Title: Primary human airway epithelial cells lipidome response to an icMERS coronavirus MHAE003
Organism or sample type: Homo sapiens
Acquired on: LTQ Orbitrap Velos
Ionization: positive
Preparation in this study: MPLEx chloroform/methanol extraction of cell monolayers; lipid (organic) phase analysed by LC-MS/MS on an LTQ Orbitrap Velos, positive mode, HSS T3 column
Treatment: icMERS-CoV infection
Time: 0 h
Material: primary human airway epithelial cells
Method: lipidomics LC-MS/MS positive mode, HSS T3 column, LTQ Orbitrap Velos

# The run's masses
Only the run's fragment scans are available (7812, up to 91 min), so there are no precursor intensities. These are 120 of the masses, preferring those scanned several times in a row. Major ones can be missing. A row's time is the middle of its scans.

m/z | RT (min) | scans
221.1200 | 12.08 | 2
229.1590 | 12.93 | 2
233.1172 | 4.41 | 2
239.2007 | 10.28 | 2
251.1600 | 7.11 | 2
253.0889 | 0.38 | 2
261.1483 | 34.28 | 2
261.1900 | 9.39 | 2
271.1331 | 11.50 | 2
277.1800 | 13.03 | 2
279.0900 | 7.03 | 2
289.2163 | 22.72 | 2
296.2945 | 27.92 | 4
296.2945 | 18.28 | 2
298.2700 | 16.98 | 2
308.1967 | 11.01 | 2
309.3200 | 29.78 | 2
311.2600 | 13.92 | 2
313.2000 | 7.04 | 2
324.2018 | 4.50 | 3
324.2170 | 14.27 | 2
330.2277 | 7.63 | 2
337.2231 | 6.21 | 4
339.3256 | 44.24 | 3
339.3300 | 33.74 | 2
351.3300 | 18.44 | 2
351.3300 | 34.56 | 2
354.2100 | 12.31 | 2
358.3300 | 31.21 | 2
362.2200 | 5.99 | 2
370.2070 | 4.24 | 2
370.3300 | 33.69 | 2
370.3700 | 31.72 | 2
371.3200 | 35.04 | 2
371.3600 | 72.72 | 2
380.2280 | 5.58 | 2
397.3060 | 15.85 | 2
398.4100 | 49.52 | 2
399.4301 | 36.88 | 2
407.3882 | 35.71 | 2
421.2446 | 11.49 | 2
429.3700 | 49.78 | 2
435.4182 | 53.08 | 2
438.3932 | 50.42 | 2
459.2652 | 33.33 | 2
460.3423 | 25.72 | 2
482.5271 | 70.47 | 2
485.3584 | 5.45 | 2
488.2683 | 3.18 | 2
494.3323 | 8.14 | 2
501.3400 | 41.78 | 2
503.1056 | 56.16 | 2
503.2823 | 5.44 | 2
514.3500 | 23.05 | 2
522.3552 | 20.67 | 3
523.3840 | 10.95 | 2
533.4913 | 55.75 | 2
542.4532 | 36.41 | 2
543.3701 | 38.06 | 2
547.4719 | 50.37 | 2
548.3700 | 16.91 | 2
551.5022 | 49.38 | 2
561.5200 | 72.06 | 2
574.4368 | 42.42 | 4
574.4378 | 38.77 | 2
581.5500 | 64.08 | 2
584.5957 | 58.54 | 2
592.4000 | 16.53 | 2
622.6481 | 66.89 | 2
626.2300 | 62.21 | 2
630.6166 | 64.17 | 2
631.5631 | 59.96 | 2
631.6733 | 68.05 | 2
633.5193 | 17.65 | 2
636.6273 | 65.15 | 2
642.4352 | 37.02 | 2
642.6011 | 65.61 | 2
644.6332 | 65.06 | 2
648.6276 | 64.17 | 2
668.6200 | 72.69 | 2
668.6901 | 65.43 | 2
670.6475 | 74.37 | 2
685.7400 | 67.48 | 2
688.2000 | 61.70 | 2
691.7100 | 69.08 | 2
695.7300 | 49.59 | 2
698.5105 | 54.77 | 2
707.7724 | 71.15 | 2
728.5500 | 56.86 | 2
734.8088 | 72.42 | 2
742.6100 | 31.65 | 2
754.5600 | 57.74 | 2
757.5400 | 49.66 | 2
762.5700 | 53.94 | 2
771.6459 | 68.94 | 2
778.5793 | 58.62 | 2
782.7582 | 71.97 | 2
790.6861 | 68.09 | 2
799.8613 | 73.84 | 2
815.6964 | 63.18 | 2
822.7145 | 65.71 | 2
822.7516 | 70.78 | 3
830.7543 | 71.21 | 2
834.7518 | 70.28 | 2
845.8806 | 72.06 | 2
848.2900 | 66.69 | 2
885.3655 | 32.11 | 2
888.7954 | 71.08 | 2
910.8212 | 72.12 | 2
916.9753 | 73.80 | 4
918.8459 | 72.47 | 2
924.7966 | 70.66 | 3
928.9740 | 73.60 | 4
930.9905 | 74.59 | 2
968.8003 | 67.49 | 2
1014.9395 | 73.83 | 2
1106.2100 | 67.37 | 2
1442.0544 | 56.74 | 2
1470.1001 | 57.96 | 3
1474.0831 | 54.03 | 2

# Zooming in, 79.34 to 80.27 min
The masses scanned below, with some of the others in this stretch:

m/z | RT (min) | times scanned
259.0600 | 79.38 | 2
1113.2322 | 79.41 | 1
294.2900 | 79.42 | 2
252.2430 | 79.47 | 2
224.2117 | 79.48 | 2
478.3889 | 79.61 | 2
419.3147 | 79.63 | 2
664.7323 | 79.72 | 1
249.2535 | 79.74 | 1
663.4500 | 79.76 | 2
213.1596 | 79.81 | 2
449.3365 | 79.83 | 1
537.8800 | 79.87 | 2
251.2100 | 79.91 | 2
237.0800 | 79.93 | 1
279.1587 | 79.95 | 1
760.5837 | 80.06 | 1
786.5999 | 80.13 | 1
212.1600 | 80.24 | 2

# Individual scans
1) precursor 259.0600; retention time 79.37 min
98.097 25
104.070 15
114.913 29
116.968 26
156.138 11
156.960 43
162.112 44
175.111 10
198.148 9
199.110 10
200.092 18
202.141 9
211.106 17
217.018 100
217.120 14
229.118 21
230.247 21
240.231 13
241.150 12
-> Fragments with one fitting formula: 104.070 C4H10NO2+, 98.097 C6H12N+.

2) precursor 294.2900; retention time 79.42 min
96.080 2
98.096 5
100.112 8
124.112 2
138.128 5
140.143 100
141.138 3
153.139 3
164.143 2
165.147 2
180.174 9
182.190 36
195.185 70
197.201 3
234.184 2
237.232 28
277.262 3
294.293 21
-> C18H36N3+; most likely C18H35N3 as [M+H]+. No structure assigned.
Assigned peaks: 98.096 = C6H12N+; 100.112 = C6H14N+; 138.128 = C9H16N+; 140.143 = C9H18N+; 180.174 = C12H22N+; 182.190 = C12H24N+; 195.185 = C12H23N2+; 237.232 = C15H29N2+; 294.293 = precursor

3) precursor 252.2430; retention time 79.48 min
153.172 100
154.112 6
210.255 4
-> Ion formula C15H30N3+; adduct and structure open. A better scan would help confirm this. Some main peaks are unassigned, so the spectrum may be mixed.

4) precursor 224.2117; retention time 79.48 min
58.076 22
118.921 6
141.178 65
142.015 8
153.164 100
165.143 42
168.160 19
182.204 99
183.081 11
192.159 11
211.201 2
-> Ion formula C13H26N3+; adduct and structure open. A better scan would help confirm this.

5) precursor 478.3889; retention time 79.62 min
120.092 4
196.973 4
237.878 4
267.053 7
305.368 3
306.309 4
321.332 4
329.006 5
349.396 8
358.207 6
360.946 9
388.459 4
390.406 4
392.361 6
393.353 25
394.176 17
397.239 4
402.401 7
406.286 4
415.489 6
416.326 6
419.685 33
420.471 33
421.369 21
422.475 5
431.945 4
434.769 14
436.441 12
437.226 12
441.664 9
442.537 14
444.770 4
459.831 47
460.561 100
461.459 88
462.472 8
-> Tentative composition C29H52NO4+. Some main peaks are unassigned, so the spectrum may be mixed.

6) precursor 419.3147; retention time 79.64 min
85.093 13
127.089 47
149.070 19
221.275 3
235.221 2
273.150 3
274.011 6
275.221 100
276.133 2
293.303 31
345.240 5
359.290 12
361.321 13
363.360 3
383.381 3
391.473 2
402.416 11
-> Tentative composition C26H43O4+. A better scan would help confirm this.

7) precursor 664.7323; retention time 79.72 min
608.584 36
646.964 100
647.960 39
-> Reads as inorganic or metal-containing ion. A better scan would help confirm this.

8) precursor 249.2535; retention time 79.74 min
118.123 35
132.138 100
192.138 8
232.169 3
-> Fragments with one fitting formula: 132.138 C7H18NO+, 118.123 C6H16NO+.

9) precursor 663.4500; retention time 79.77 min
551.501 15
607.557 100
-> Ion formula C42H64O4P+; adduct and structure open. A better scan would help confirm this. Some main peaks are unassigned, so the spectrum may be mixed.

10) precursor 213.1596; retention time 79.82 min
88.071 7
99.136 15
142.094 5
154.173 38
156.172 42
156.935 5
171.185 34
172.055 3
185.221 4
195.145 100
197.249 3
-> Tentative composition C11H21N2O2+. Some main peaks are unassigned, so the spectrum may be mixed.

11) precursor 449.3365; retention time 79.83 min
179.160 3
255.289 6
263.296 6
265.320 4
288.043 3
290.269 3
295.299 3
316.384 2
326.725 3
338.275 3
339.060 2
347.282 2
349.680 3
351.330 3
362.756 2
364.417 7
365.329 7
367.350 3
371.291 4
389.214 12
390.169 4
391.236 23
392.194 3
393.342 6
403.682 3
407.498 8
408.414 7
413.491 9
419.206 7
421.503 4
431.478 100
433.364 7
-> Tentative composition C26H45N2O4+. A better scan would help confirm this. Some main peaks are unassigned, so the spectrum may be mixed.

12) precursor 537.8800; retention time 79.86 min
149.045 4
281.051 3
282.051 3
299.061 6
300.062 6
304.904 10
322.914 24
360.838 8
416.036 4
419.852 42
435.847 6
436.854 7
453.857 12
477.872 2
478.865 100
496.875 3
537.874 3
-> Reads as inorganic or metal-containing ion.

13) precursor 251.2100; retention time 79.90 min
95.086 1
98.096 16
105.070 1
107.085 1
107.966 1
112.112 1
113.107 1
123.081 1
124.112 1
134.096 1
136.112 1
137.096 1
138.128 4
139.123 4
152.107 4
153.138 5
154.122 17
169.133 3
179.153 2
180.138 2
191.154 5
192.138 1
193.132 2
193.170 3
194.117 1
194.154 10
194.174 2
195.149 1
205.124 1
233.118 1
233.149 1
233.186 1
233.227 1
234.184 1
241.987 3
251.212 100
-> Candidate ion formulas, none certain: C15H27N2O+, score 0.72. If right, neutral C15H26N2O, [M+H]+. If C15H27N2O+: assigned ions: 234.184 C15H24NO+, 195.149 C11H19N2O+, 194.154 C12H20NO+, 193.170 C12H21N2+, 193.132 C11H17N2O+, 192.138 C12H18NO+, 191.154 C12H19N2+, 180.138 C11H18NO+, 179.153 C11H19N2+, 169.133 C9H17N2O+, 154.122 C9H16NO+, 153.138 C9H17N2+, 152.107 C9H14NO+, 139.123 C8H15N2+, 138.128 C9H16N+, 137.096 C9H13O+, 136.112 C9H14N+, 134.096 C9H12N+, 124.112 C8H14N+, 123.081 C8H11O+, 113.107 C6H13N2+, 112.112 C7H14N+, 107.085 C8H11+, 105.070 C8H9+, 98.096 C6H12N+, 95.086 C7H11+.

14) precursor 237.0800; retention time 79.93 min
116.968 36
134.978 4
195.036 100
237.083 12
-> Reads as inorganic or metal-containing ion.

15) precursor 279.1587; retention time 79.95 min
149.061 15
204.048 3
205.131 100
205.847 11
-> Tentative composition C16H23O4+. A better scan would help confirm this. Some main peaks are unassigned, so the spectrum may be mixed.

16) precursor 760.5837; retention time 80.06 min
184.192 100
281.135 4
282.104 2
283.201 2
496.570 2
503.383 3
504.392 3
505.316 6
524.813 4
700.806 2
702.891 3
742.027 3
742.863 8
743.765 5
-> Tentative composition C42H83NO8P+. A better scan would help confirm this. Some main peaks are unassigned, so the spectrum may be mixed.

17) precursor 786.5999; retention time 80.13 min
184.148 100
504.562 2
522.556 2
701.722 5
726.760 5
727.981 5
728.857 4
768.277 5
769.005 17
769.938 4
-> Tentative composition C44H85NO8P+. Some main peaks are unassigned, so the spectrum may be mixed.

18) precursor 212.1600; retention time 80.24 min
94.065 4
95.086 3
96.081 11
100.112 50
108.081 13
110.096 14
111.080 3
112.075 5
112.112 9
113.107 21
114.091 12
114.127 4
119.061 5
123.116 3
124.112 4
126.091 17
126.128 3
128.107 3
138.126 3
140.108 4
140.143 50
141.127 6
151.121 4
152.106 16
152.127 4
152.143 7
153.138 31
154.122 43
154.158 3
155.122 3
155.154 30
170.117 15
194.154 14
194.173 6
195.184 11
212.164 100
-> Fragments with one fitting formula: 114.127 C7H16N+, 100.112 C6H14N+.

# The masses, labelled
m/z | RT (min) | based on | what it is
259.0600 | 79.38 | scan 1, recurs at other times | unassigned (perhaps background, or a peak's tail)
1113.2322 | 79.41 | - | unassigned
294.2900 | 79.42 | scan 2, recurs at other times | probably C18H35N3 [M+H]+ (perhaps background, or a peak's tail)
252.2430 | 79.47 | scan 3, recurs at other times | probably C15H30N3+ (the spectrum may be mixed) (perhaps background, or a peak's tail)
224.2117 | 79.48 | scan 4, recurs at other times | probably C13H26N3+ (perhaps background, or a peak's tail)
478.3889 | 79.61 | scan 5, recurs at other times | tentatively C29H52NO4+ (the spectrum may be mixed) (perhaps background, or a peak's tail)
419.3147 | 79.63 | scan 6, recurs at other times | tentatively C26H43O4+ (perhaps background, or a peak's tail)
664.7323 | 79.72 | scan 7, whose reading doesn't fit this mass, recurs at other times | unassigned (perhaps background, or a peak's tail)
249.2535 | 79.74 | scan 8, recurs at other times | unassigned (perhaps background, or a peak's tail)
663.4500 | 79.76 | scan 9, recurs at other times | probably C42H64O4P+ (the spectrum may be mixed) (perhaps background, or a peak's tail)
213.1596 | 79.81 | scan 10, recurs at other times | tentatively C11H21N2O2+ (the spectrum may be mixed) (perhaps background, or a peak's tail)
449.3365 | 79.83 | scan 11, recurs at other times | tentatively C26H45N2O4+ (the spectrum may be mixed) (perhaps background, or a peak's tail)
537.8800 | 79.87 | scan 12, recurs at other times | probably an inorganic or metal-containing ion (perhaps background, or a peak's tail)
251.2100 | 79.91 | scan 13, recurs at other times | unassigned (perhaps background, or a peak's tail)
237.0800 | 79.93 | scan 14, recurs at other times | probably an inorganic or metal-containing ion (perhaps background, or a peak's tail)
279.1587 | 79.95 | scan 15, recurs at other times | tentatively C16H23O4+ (the spectrum may be mixed) (perhaps background, or a peak's tail)
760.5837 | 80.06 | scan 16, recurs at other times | tentatively C42H83NO8P+ (the spectrum may be mixed) (perhaps background, or a peak's tail)
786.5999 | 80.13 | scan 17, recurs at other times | tentatively C44H85NO8P+ (the spectrum may be mixed) (perhaps background, or a peak's tail)
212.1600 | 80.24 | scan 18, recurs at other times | unassigned (perhaps background, or a peak's tail)